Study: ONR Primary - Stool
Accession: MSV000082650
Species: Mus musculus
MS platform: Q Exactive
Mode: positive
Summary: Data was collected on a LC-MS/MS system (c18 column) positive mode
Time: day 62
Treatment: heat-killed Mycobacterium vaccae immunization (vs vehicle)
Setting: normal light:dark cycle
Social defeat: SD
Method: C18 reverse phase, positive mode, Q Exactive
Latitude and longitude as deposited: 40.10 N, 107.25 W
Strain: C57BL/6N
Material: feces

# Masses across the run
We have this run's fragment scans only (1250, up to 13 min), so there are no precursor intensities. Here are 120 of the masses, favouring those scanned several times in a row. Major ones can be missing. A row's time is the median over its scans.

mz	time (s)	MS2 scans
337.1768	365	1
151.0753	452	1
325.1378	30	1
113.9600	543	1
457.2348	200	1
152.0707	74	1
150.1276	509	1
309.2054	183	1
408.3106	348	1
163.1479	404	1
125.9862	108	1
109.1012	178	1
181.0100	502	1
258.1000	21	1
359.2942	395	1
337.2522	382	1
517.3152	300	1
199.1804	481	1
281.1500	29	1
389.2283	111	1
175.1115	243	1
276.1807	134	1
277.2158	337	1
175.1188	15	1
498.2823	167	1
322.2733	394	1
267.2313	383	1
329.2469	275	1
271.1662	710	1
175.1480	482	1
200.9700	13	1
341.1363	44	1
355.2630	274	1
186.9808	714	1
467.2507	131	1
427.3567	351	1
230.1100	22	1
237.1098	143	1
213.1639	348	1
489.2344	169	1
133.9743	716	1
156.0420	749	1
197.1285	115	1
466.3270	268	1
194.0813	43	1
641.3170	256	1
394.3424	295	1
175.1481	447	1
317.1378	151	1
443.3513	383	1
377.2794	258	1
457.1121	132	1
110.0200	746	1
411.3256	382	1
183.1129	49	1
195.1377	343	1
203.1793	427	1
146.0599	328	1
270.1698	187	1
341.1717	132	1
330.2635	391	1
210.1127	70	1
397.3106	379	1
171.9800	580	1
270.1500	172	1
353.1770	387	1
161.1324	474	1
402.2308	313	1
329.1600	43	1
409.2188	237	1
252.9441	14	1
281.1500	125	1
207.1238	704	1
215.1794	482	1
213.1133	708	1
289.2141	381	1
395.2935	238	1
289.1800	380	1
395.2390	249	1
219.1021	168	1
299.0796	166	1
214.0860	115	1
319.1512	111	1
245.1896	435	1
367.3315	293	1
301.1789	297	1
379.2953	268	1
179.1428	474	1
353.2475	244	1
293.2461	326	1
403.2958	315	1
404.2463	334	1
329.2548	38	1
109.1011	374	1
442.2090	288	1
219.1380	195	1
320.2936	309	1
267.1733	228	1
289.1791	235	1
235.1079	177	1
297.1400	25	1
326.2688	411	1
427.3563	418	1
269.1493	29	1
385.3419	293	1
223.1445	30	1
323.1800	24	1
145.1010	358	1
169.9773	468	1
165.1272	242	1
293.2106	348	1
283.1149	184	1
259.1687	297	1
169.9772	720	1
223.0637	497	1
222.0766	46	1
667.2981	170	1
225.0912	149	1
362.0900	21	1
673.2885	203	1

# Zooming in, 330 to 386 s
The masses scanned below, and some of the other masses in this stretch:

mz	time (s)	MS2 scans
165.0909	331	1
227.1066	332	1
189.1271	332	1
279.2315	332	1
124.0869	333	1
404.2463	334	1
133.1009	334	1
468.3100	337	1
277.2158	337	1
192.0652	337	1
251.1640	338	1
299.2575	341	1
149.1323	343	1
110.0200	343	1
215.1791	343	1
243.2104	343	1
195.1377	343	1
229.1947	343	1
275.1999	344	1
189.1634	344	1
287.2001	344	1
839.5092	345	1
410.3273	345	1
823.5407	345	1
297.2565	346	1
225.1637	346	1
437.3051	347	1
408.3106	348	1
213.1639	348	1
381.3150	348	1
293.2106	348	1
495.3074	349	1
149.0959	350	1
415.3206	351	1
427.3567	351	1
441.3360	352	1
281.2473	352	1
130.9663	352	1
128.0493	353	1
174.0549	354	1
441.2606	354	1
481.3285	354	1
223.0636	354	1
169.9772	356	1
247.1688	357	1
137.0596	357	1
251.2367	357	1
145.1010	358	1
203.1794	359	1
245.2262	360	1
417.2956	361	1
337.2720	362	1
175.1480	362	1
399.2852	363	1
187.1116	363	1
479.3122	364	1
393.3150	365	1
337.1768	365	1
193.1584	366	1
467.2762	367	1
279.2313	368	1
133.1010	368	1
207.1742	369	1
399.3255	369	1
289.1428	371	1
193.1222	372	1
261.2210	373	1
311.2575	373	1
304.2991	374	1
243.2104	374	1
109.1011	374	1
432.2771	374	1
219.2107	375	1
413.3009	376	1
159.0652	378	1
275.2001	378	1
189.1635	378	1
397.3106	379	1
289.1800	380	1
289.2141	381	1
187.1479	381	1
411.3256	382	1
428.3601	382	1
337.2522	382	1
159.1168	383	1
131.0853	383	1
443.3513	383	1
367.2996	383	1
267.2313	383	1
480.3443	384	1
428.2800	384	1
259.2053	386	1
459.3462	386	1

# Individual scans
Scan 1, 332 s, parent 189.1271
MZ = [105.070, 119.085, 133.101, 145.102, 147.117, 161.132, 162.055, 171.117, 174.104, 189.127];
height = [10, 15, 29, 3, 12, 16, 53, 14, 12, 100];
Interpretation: The ion is C13H17O+. (p = 0.98).
Peak assignments: 189.127 = C13H17O+ (precursor) | 174.104 = C12H14O+• | 171.117 = C13H15+ (H2O lost) | 161.132 = C12H17+ (CO lost) | 147.117 = C11H15+ (C2H2O lost) | 145.102 = C11H13+ (C2H4O lost) | 133.101 = C10H13+ (C3H4O lost) | 119.085 = C9H11+ (C4H6O lost) | 105.070 = C8H9+ (C5H8O lost)

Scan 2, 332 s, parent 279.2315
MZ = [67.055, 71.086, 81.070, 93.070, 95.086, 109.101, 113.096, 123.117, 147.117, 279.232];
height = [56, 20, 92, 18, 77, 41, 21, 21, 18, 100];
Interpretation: The ion is C18H31O2+. (p = 1.00).
Peak assignments: 279.232 = C18H31O2+ (precursor) | 147.117 = C11H15+ (C7H16O2 lost) | 123.117 = C9H15+ (C9H16O2 lost) | 113.096 = C7H13O+ (C11H18O lost) | 109.101 = C8H13+ (C10H18O2 lost) | 95.086 = C7H11+ (C11H20O2 lost) | 93.070 = C7H9+ (C11H22O2 lost) | 81.070 = C6H9+ (C12H22O2 lost) | 71.086 = C5H11+ | 67.055 = C5H7+

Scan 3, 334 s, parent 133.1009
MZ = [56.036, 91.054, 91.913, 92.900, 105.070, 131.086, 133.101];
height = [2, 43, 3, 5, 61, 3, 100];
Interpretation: The ion is C10H13+. (p = 1.00).
Peak assignments: 133.101 = C10H13+ (precursor) | 105.070 = C8H9+ (C2H4 lost) | 91.054 = C7H7+ (C3H6 lost)

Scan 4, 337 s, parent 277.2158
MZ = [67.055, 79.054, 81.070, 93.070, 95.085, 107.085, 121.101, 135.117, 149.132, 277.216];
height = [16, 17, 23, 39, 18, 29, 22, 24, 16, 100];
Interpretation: The ion is C18H29O2+. (p = 1.00).
Peak assignments: 277.216 = C18H29O2+ (precursor) | 149.132 = C11H17+ (C7H12O2 lost) | 135.117 = C10H15+ (C8H14O2 lost) | 121.101 = C9H13+ (C9H16O2 lost) | 107.085 = C8H11+ (C10H18O2 lost) | 95.085 = C7H11+ (C11H18O2 lost) | 93.070 = C7H9+ (C11H20O2 lost) | 81.070 = C6H9+ (C12H20O2 lost) | 79.054 = C6H7+ (C12H22O2 lost) | 67.055 = C5H7+

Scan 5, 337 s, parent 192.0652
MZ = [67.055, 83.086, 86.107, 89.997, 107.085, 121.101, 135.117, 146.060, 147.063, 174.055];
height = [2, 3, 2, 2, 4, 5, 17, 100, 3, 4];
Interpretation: Likely (2-oxo-2,3-dihydro-1H-indol-3-yl)acetic acid, O=C(O)CC1C(O)=Nc2ccccc21 (C10H9NO3, [M+H]+). (p = 0.74). Likely class: Indoles and derivatives.
Ranked candidates for C10H9NO3 [M+H]+: (2-oxo-2,3-dihydro-1H-indol-3-yl)acetic acid, O=C(O)CC1C(O)=Nc2ccccc21 0.74 | 4-hydroxy-1,2-dihydroquinoline-2-carboxylic acid, O=C(O)C1C=C(O)c2ccccc2N1 0.03 | something else 0.23
Peak assignments: 174.055 = C10H8NO2+ (H2O lost) | 146.060 = C9H8NO+ (CH2O2 lost)

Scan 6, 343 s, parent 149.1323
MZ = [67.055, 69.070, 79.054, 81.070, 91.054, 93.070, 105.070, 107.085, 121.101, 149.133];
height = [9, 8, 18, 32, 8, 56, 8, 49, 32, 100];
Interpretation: The ion is C11H17+. (p = 1.00).
Peak assignments: 149.133 = C11H17+ (precursor) | 121.101 = C9H13+ (C2H4 lost) | 107.085 = C8H11+ (C3H6 lost) | 105.070 = C8H9+ (C3H8 lost) | 93.070 = C7H9+ (C4H8 lost) | 91.054 = C7H7+ (C4H10 lost) | 81.070 = C6H9+ (C5H8 lost) | 79.054 = C6H7+ (C5H10 lost) | 69.070 = C5H9+ (C6H8 lost) | 67.055 = C5H7+ (C6H10 lost)

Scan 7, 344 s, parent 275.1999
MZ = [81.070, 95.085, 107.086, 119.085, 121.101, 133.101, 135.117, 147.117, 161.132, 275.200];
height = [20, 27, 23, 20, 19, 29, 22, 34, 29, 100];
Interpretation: The ion is C18H27O2+. (p = 1.00). Likely class: Fatty Acyls.
Peak assignments: 275.200 = C18H27O2+ (precursor) | 161.132 = C12H17+ (C6H10O2 lost) | 147.117 = C11H15+ (C7H12O2 lost) | 135.117 = C10H15+ (C8H12O2 lost) | 133.101 = C10H13+ (C8H14O2 lost) | 121.101 = C9H13+ (C9H14O2 lost) | 119.085 = C9H11+ (C9H16O2 lost) | 107.086 = C8H11+ (C10H16O2 lost) | 95.085 = C7H11+ (C11H16O2 lost) | 81.070 = C6H9+ (C12H18O2 lost)

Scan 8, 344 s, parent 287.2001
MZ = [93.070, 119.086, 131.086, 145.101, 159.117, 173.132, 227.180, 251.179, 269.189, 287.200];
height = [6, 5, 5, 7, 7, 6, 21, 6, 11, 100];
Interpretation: The ion is C19H27O2+. (p = 1.00).
Peak assignments: 287.200 = C19H27O2+ (precursor) | 269.189 = C19H25O+ (H2O lost) | 251.179 = C19H23+ (2 H2O lost) | 227.180 = C17H23+ (C2H4O2 lost) | 173.132 = C13H17+ (C6H10O2 lost) | 159.117 = C12H15+ (C7H12O2 lost) | 145.101 = C11H13+ (C8H14O2 lost) | 131.086 = C10H11+ (C9H16O2 lost) | 119.086 = C9H11+ (C10H16O2 lost) | 93.070 = C7H9+ (C12H18O2 lost)

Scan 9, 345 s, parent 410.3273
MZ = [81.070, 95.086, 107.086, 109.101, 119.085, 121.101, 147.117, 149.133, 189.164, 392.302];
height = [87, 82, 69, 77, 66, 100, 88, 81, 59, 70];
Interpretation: The ion is C24H44NO4+. (p = 0.92).
Peak assignments: 189.164 = C14H21+ | 149.133 = C11H17+ | 147.117 = C11H15+ | 121.101 = C9H13+ | 119.085 = C9H11+ | 109.101 = C8H13+ | 107.086 = C8H11+ | 95.086 = C7H11+ | 81.070 = C6H9+

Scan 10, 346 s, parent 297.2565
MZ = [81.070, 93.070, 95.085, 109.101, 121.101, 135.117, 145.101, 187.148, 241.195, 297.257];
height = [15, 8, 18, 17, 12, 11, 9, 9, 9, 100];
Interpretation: The ion is C22H33+. (p = 0.91).
Ranked candidates for C22H36O2 [M+H-2H2O]+: Ganaxolone, CC(=O)C1CCC2C3CCC4CC(C)(O)CCC4(C)C3CCC12C 0.18 | something else 0.82
Peak assignments: 297.257 = C22H33+ (precursor) | 241.195 = C18H25+ (C4H8 lost) | 187.148 = C14H19+ (C8H14 lost) | 145.101 = C11H13+ (C11H20 lost) | 135.117 = C10H15+ (C12H18 lost) | 121.101 = C9H13+ (C13H20 lost) | 109.101 = C8H13+ (C14H20 lost) | 95.085 = C7H11+ | 93.070 = C7H9+ | 81.070 = C6H9+

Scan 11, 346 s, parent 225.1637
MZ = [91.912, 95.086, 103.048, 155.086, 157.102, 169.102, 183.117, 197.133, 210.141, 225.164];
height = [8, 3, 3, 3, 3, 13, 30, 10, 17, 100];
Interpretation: The ion is C17H21+. (p = 1.00).
Peak assignments: 225.164 = C17H21+ (precursor) | 210.141 = C16H18+• | 197.133 = C15H17+ (C2H4 lost) | 183.117 = C14H15+ (C3H6 lost) | 169.102 = C13H13+ (C4H8 lost) | 155.086 = C12H11+ (C5H10 lost) | 95.086 = C7H11+ (C10H10 lost)

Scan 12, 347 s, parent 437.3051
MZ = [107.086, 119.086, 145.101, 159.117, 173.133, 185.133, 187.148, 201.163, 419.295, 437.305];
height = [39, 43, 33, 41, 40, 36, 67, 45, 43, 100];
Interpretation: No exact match. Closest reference: enoxolone, CC1(C(=O)O)CCC2(C)CCC3(C)C(=CC(=O)C4C5(C)CCC(O)C(C)(C)C5CCC43C)C2C1 ([M+H-H2O]+ 453.3363), shifted by -16.0313 (-CH4). (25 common, 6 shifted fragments) Ion formula C29H41O3+. Treat the relationship as a lead only.
Peak assignments: 437.305 = C29H41O3+ (precursor) | 419.295 = C29H39O2+ (H2O lost) | 201.163 = C15H21+ | 187.148 = C14H19+ | 185.133 = C14H17+ | 173.133 = C13H17+ | 159.117 = C12H15+ | 145.101 = C11H13+ | 119.086 = C9H11+ | 107.086 = C8H11+

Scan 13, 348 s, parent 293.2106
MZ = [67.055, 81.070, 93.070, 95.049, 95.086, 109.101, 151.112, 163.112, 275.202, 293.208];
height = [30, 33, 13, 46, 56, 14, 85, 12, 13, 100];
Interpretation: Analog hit: FA 18:3 | [M+H]+ | delta +13.9793 | +O -H2. 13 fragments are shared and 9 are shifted. So [M+H]+ of C18H28O3. The link is tentative.
Peak assignments: 293.208 = C18H29O3+ (precursor) | 275.202 = C18H27O2+ (H2O lost) | 163.112 = C11H15O+ (C7H14O2 lost) | 151.112 = C10H15O+ (C8H14O2 lost) | 109.101 = C8H13+ (C10H16O3 lost) | 95.086 = C7H11+ (C11H18O3 lost) | 95.049 = C6H7O+ (C12H22O2 lost) | 93.070 = C7H9+ | 81.070 = C6H9+ | 67.055 = C5H7+

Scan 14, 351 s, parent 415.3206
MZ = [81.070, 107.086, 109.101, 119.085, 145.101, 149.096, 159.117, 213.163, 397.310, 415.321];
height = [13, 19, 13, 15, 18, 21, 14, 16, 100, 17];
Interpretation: The ion is C27H43O3+. (p = 1.00).
Peak assignments: 415.321 = C27H43O3+ (precursor) | 397.310 = C27H41O2+ (H2O lost) | 213.163 = C16H21+ | 159.117 = C12H15+ | 149.096 = C10H13O+ | 145.101 = C11H13+ | 119.085 = C9H11+ | 109.101 = C8H13+ | 107.086 = C8H11+ | 81.070 = C6H9+

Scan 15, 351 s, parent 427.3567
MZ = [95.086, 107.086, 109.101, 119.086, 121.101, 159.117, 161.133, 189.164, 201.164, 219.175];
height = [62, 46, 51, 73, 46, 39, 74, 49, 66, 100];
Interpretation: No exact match. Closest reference: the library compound, CC(=CCCC(C)C1CCC2(C)C3=CCC4C(C)(C)C(=O)CCC4(C)C3CCC12C)C(=O)O ([M+H]+ 455.3520), shifted by -27.9949 (-CO). 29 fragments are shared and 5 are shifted. Likely C29H46O2, observed as [M+H]+. The scaffold is a hypothesis.
Peak assignments: 219.175 = C15H23O+ | 201.164 = C15H21+ | 189.164 = C14H21+ | 161.133 = C12H17+ | 159.117 = C12H15+ | 121.101 = C9H13+ | 119.086 = C9H11+ | 109.101 = C8H13+ | 107.086 = C8H11+ | 95.086 = C7H11+

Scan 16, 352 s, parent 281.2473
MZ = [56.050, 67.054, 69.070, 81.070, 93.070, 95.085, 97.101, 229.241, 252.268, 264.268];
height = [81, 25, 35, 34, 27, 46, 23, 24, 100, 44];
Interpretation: The ion is C18H33O2+. Much of the strong signal is not assigned to this ion.

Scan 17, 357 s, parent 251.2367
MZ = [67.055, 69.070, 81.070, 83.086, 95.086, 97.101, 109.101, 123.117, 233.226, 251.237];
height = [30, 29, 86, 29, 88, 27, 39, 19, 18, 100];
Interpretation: The ion is C17H31O+. (p = 1.00).
Peak assignments: 251.237 = C17H31O+ (precursor) | 233.226 = C17H29+ (H2O lost) | 123.117 = C9H15+ (C8H16O lost) | 109.101 = C8H13+ (C9H18O lost) | 97.101 = C7H13+ (C10H18O lost) | 95.086 = C7H11+ (C10H20O lost) | 83.086 = C6H11+ (C11H20O lost) | 81.070 = C6H9+ (C11H22O lost) | 69.070 = C5H9+ (C12H22O lost) | 67.055 = C5H7+ (C12H24O lost)

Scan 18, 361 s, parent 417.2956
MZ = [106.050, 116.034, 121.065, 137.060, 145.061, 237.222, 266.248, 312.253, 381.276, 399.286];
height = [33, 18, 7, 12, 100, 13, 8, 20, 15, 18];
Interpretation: Likely formula C21H40N2O6 ([M+H]+, ion C21H41N2O6+). (p = 0.97). Likely class: Carboxylic acids and derivatives.
Ranked candidates for C21H40N2O6 [M+H]+: CCCCCCCCCCCCCC(O)CC(=O)NCC(=O)NC(CO)C(=O)O (in silico) 0.15 | CC(C)CCCCCCCCCCC(O)CC(=O)NCC(=O)NC(CO)C(=O)O (in silico) 0.06 | something else 0.79
Peak assignments: 399.286 = C21H39N2O5+ (H2O lost) | 381.276 = C21H37N2O4+ (2 H2O lost) | 312.253 = C18H34NO3+ (C3H7NO3 lost) | 266.248 = C17H32NO+ (C4H9NO5 lost) | 237.222 = C16H29O+ (C5H12N2O5 lost) | 145.061 = C5H9N2O3+ | 137.060 = C8H9O2+ | 121.065 = C8H9O+ | 116.034 = C4H6NO3+ | 106.050 = C3H8NO3+

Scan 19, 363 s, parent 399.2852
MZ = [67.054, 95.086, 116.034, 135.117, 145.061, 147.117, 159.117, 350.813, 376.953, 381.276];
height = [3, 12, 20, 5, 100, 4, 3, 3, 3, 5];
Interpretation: Appears at about the same time as scan 18, and the two masses fit one molecule, C21H40N2O6, as [M+H]+ there and [M+H-H2O]+ here. That would make the ion C21H39N2O5+.
Peak assignments: 381.276 = C21H37N2O4+ (H2O lost) | 147.117 = C11H15+ | 145.061 = C5H9N2O3+ | 135.117 = C10H15+ | 116.034 = C4H6NO3+ | 95.086 = C7H11+

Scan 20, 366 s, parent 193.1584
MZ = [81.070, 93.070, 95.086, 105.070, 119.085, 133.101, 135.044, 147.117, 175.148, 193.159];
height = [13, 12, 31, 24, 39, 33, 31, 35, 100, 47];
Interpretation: The ion is C13H21O+. (p = 0.99).
Peak assignments: 193.159 = C13H21O+ (precursor) | 175.148 = C13H19+ (H2O lost) | 147.117 = C11H15+ (C2H6O lost) | 133.101 = C10H13+ (C3H8O lost) | 119.085 = C9H11+ (C4H10O lost) | 105.070 = C8H9+ (C5H12O lost) | 95.086 = C7H11+ (C6H10O lost) | 93.070 = C7H9+ (C6H12O lost) | 81.070 = C6H9+ (C7H12O lost)

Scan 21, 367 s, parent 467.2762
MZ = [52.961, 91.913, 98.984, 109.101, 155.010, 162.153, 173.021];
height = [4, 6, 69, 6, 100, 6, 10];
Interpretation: The ion is C22H44O8P+. (p = 0.99). Likely class: Glycerophospholipids.
Peak assignments: 173.021 = C3H10O6P+ | 155.010 = C3H8O5P+ | 109.101 = C8H13+ | 98.984 = H4O4P+

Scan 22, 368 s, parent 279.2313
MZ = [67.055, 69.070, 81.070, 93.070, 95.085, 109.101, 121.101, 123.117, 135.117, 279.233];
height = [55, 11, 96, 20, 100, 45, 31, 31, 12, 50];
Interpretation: The ion is C18H31O2+. (p = 1.00). Likely class: Fatty Acyls.
Peak assignments: 279.233 = C18H31O2+ (precursor) | 135.117 = C10H15+ (C8H16O2 lost) | 123.117 = C9H15+ (C9H16O2 lost) | 121.101 = C9H13+ (C9H18O2 lost) | 109.101 = C8H13+ (C10H18O2 lost) | 95.085 = C7H11+ (C11H20O2 lost) | 93.070 = C7H9+ (C11H22O2 lost) | 81.070 = C6H9+ (C12H22O2 lost) | 69.070 = C5H9+ | 67.055 = C5H7+

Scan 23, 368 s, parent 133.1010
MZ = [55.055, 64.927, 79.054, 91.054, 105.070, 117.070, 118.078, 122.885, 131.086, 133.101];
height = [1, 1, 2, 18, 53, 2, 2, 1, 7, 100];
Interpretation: The ion is C10H13+. (p = 1.00).
Peak assignments: 133.101 = C10H13+ (precursor) | 105.070 = C8H9+ (C2H4 lost) | 91.054 = C7H7+ (C3H6 lost) | 79.054 = C6H7+ (C4H6 lost)

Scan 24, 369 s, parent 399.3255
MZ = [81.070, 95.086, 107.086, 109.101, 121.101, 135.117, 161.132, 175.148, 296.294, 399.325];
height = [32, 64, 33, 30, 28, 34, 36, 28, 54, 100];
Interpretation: The ion is C27H43O2+. (p = 1.00).
Peak assignments: 399.325 = C27H43O2+ (precursor) | 175.148 = C13H19+ | 161.132 = C12H17+ | 135.117 = C10H15+ | 121.101 = C9H13+ | 109.101 = C8H13+ | 107.086 = C8H11+ | 95.086 = C7H11+ | 81.070 = C6H9+

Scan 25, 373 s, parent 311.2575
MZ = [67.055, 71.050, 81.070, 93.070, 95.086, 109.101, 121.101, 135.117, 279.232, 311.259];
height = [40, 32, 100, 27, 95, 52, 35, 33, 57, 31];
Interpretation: The ion is C19H35O3+. (p = 1.00).
Peak assignments: 311.259 = C19H35O3+ (precursor) | 279.232 = C18H31O2+ (CH4O lost) | 135.117 = C10H15+ (C9H20O3 lost) | 121.101 = C9H13+ (C10H22O3 lost) | 109.101 = C8H13+ | 95.086 = C7H11+ | 93.070 = C7H9+ | 81.070 = C6H9+ | 71.050 = C4H7O+ | 67.055 = C5H7+

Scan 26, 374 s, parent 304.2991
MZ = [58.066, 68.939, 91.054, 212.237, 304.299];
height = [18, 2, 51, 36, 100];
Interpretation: Benzododecinium, CCCCCCCCCCCC[N+](C)(C)Cc1ccccc1 or a close isomer (C21H38N, [M]+). (p = 0.97). Likely class: Benzene and substituted derivatives.
Peak assignments: 304.299 = C21H38N+ (precursor) | 212.237 = C14H30N+ (C7H8 lost) | 91.054 = C7H7+ | 58.066 = C3H8N+

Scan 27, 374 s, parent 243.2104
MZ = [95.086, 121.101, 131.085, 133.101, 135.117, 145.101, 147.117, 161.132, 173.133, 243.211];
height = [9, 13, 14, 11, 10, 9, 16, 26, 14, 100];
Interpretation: The ion is C18H27+. (p = 1.00).
Peak assignments: 243.211 = C18H27+ (precursor) | 173.133 = C13H17+ (C5H10 lost) | 161.132 = C12H17+ (C6H10 lost) | 147.117 = C11H15+ (C7H12 lost) | 145.101 = C11H13+ (C7H14 lost) | 135.117 = C10H15+ (C8H12 lost) | 133.101 = C10H13+ (C8H14 lost) | 131.085 = C10H11+ (C8H16 lost) | 121.101 = C9H13+ (C9H14 lost) | 95.086 = C7H11+ (C11H16 lost)

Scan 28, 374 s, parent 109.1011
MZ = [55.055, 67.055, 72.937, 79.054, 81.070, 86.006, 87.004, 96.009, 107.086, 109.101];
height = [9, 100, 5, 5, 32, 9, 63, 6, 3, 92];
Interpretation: The ion is C8H13+. (p = 1.00).
Ranked candidates for C8H14O [M+H-H2O]+: bicyclo[4.2.0]octan-1-ol, OC12CCCCC1CC2 0.05 | something else 0.95
Peak assignments: 109.101 = C8H13+ (precursor) | 81.070 = C6H9+ (C2H4 lost) | 79.054 = C6H7+ (C2H6 lost) | 67.055 = C5H7+ (C3H6 lost) | 55.055 = C4H7+ (C4H6 lost)

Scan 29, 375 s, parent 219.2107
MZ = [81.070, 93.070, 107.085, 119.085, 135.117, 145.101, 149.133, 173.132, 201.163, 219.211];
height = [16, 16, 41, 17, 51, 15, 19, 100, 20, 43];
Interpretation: The ion is C16H27+. (p = 0.93).
Peak assignments: 219.211 = C16H27+ (precursor) | 149.133 = C11H17+ (C5H10 lost) | 135.117 = C10H15+ (C6H12 lost) | 119.085 = C9H11+ (C7H16 lost) | 107.085 = C8H11+ (C8H16 lost) | 93.070 = C7H9+ (C9H18 lost) | 81.070 = C6H9+ (C10H18 lost)

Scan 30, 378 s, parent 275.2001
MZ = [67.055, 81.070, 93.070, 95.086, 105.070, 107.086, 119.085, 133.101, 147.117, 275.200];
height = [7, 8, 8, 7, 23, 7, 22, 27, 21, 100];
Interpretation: The ion is C18H27O2+. (p = 1.00).
Peak assignments: 275.200 = C18H27O2+ (precursor) | 147.117 = C11H15+ (C7H12O2 lost) | 133.101 = C10H13+ (C8H14O2 lost) | 119.085 = C9H11+ (C9H16O2 lost) | 107.086 = C8H11+ (C10H16O2 lost) | 105.070 = C8H9+ (C10H18O2 lost) | 95.086 = C7H11+ (C11H16O2 lost) | 93.070 = C7H9+ (C11H18O2 lost) | 81.070 = C6H9+ (C12H18O2 lost) | 67.055 = C5H7+

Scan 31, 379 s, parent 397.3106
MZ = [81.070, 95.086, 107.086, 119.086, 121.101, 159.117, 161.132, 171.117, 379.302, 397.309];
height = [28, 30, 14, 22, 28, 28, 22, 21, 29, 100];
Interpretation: The ion is C27H41O2+. (p = 1.00).
Peak assignments: 397.309 = C27H41O2+ (precursor) | 171.117 = C13H15+ | 161.132 = C12H17+ | 159.117 = C12H15+ | 121.101 = C9H13+ | 119.086 = C9H11+ | 107.086 = C8H11+ | 95.086 = C7H11+ | 81.070 = C6H9+

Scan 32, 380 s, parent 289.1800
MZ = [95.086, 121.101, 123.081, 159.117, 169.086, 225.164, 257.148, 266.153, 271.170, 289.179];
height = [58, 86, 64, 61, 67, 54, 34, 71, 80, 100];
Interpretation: The ion is C18H25O3+. (p = 0.98).
Peak assignments: 289.179 = C18H25O3+ (precursor) | 271.170 = C18H23O2+ (H2O lost) | 225.164 = C17H21+ (CH2O2 + H2O lost) | 169.086 = C9H13O3+ (C9H12 lost) | 159.117 = C12H15+ (C6H10O3 lost) | 123.081 = C8H11O+ (C10H14O2 lost) | 121.101 = C9H13+ (C9H12O3 lost) | 95.086 = C7H11+ (C11H14O3 lost)

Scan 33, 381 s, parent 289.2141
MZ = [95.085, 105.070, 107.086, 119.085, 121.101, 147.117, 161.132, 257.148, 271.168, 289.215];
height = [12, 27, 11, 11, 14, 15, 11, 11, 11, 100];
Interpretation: The ion is C17H30NaO2+. This ion alone may not settle the call. (p = 0.97).
Peak assignments: 289.215 = C17H30NaO2+ (precursor) | 161.132 = C12H17+ | 147.117 = C11H15+ | 121.101 = C9H13+ (C8H17NaO2 lost) | 119.085 = C9H11+ | 107.086 = C8H11+ (C9H19NaO2 lost) | 105.070 = C8H9+ | 95.085 = C7H11+ (C10H19NaO2 lost)

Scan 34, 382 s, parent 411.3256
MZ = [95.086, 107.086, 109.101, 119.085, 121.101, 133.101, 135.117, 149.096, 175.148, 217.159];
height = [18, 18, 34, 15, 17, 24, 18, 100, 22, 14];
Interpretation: The ion is C28H43O2+. (p = 0.99).
Peak assignments: 217.159 = C15H21O+ (C13H22O lost) | 175.148 = C13H19+ | 149.096 = C10H13O+ | 135.117 = C10H15+ | 133.101 = C10H13+ | 121.101 = C9H13+ | 119.085 = C9H11+ | 109.101 = C8H13+ | 107.086 = C8H11+ | 95.086 = C7H11+

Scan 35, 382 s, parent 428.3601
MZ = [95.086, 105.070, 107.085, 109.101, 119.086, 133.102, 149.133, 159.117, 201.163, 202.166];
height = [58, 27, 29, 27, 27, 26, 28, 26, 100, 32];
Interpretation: The ion is C29H47O2+. The selected precursor is its M+1 isotope peak. (p = 0.92)

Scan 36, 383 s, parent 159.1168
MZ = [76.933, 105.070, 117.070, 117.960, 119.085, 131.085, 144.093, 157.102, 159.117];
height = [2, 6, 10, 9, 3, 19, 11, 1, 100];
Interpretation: The ion is C12H15+. (p = 1.00).
Peak assignments: 159.117 = C12H15+ (precursor) | 144.093 = C11H12+• | 131.085 = C10H11+ (C2H4 lost) | 119.085 = C9H11+ (C3H4 lost) | 117.070 = C9H9+ (C3H6 lost) | 105.070 = C8H9+ (C4H6 lost)

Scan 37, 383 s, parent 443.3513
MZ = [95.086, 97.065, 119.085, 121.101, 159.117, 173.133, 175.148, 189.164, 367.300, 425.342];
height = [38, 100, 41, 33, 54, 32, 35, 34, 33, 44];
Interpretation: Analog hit: 22-Hydoxy-2-hopen-1-one | CC(C)(O)C1CCC2(C)C1CCC1(C)C2CCC2C3(C)C(=O)C=CC(C)(C)C3CCC21C | [M+H]+ | delta +1.9793 | +O -CH2. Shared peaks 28, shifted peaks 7. That gives C29H46O3 ([M+H]+). The formula is firmer than the structure.
Peak assignments: 425.342 = C29H45O2+ (H2O lost) | 367.300 = C26H39O+ (C3H8O2 lost) | 189.164 = C14H21+ | 175.148 = C13H19+ | 173.133 = C13H17+ | 159.117 = C12H15+ | 121.101 = C9H13+ | 119.085 = C9H11+ | 97.065 = C6H9O+ | 95.086 = C7H11+

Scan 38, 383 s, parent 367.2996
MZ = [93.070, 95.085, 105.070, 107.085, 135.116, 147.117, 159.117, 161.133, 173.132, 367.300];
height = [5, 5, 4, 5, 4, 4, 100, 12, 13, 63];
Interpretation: Ion formula probably C26H39O+. (p = 0.67).
Ranked candidates for C26H38O [M+H]+: Cc1ccc(C2CCC3C4CCC5CC(O)CCC5(C)C4CCC23C)cc1 0.19 | Cc1cccc(C2CCC3C4CCC5CC(O)CCC5(C)C4CCC23C)c1 0.07 | something else 0.74
Peak assignments: 367.300 = C26H39O+ (precursor) | 173.132 = C13H17+ (C13H22O lost) | 161.133 = C12H17+ | 159.117 = C12H15+ | 147.117 = C11H15+ | 135.116 = C10H15+ | 107.085 = C8H11+ | 105.070 = C8H9+ | 95.085 = C7H11+ | 93.070 = C7H9+

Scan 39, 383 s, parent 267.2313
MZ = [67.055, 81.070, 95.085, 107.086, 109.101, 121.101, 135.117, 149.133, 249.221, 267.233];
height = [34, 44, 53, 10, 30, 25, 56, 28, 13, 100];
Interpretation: The ion is C17H31O2+. (p = 1.00).
Peak assignments: 267.233 = C17H31O2+ (precursor) | 249.221 = C17H29O+ (H2O lost) | 149.133 = C11H17+ (C6H14O2 lost) | 135.117 = C10H15+ (C7H16O2 lost) | 121.101 = C9H13+ (C8H18O2 lost) | 109.101 = C8H13+ (C9H18O2 lost) | 107.086 = C8H11+ (C9H20O2 lost) | 95.085 = C7H11+ (C10H20O2 lost) | 81.070 = C6H9+ (C11H22O2 lost) | 67.055 = C5H7+

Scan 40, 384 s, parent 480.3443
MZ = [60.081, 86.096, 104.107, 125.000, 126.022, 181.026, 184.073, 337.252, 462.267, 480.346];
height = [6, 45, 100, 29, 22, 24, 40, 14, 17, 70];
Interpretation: Likely formula C24H50NO6P ([M+H]+, ion C24H51NO6P+). (p = 0.92). Likely class: Glycerophospholipids.
Peak assignments: 480.346 = C24H51NO6P+ (precursor) | 184.073 = C5H15NO4P+ | 181.026 = C5H10O5P+ | 125.000 = C2H6O4P+ | 104.107 = C5H14NO+ | 86.096 = C5H12N+ | 60.081 = C3H10N+

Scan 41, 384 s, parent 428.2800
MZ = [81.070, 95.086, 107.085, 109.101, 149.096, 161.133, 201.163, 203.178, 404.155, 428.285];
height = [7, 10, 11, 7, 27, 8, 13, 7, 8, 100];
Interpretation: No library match. No formula scored well. Small ions: 161.133 C12H17+, 149.096 C10H13O+, 109.101 C8H13+, 107.085 C8H11+, 95.086 C7H11+, 81.070 C6H9+.

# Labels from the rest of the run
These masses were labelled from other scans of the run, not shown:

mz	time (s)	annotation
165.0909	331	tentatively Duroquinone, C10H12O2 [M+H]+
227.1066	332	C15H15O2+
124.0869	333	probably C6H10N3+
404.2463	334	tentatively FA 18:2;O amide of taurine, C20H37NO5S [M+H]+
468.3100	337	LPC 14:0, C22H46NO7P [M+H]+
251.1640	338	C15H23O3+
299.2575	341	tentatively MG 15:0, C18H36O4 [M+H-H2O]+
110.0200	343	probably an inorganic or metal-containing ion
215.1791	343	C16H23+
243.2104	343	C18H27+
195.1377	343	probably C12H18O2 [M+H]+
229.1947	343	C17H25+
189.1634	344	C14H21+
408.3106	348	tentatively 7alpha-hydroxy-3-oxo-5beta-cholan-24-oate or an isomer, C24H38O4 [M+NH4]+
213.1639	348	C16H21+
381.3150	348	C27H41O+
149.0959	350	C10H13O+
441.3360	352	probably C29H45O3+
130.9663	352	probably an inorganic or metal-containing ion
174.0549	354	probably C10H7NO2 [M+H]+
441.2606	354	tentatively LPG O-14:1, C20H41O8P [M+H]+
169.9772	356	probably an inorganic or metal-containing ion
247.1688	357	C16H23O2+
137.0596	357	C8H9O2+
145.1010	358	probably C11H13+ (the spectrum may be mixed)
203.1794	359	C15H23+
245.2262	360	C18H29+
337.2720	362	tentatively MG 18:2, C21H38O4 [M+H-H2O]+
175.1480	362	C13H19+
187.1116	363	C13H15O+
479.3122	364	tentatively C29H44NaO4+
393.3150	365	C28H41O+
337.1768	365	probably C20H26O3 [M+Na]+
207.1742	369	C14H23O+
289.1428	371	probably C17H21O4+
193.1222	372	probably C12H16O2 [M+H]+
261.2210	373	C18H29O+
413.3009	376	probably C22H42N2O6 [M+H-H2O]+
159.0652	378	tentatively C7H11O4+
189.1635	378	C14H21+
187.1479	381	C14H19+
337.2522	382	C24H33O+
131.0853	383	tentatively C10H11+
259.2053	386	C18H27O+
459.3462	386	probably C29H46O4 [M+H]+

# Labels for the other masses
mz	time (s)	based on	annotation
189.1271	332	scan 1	C13H17O+
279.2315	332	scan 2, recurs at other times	C18H31O2+ (perhaps background, or a peak's tail)
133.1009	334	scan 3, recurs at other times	C10H13+ (perhaps background, or a peak's tail)
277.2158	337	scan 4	C18H29O2+
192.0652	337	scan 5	likely (2-oxo-2,3-dihydro-1H-indol-3-yl)acetic acid, C10H9NO3 [M+H]+
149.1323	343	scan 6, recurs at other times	C11H17+ (perhaps background, or a peak's tail)
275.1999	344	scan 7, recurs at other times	C18H27O2+ (perhaps background, or a peak's tail)
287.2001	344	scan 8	C19H27O2+
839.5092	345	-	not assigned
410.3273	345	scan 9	C24H44NO4+
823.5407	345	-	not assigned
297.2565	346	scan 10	C22H33+
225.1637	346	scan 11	C17H21+
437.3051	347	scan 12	C29H41O3+
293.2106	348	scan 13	probably C18H28O3 [M+H]+
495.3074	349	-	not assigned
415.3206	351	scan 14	C27H43O3+
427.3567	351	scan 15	probably C29H46O2 [M+H]+
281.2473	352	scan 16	probably C18H33O2+ (the spectrum may be mixed)
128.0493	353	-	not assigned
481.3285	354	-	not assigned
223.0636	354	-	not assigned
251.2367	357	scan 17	C17H31O+
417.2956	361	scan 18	probably C21H40N2O6 [M+H]+
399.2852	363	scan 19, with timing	probably [M+H-H2O]+ of the molecule that gives 417.2956 (C21H40N2O6)
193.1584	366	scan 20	C13H21O+
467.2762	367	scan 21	C22H44O8P+
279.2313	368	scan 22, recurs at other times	C18H31O2+ (perhaps background, or a peak's tail)
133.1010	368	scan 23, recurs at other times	C10H13+ (perhaps background, or a peak's tail)
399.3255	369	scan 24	C27H43O2+
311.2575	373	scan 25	C19H35O3+
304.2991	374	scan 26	Benzododecinium or an isomer, C21H38N [M]+, usually a lab contaminant
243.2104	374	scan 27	C18H27+
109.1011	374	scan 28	C8H13+
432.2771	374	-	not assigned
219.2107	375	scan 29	C16H27+
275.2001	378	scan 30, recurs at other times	C18H27O2+ (perhaps background, or a peak's tail)
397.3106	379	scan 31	C27H41O2+
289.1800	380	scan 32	C18H25O3+
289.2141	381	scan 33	probably C17H30NaO2+
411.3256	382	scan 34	C28H43O2+
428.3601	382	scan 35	perhaps an isotope peak of C29H47O2+
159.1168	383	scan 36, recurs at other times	C12H15+ (perhaps background, or a peak's tail)
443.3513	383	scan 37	probably C29H46O3 [M+H]+
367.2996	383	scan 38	tentatively C26H39O+
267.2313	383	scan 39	C17H31O2+
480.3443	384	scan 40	probably C24H50NO6P [M+H]+
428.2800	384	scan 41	not assigned

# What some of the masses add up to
- At 361 s, 2 masses probably come from one molecule, C21H40N2O6: 417.2956 [M+H]+ and 399.2852 [M+H-H2O]+.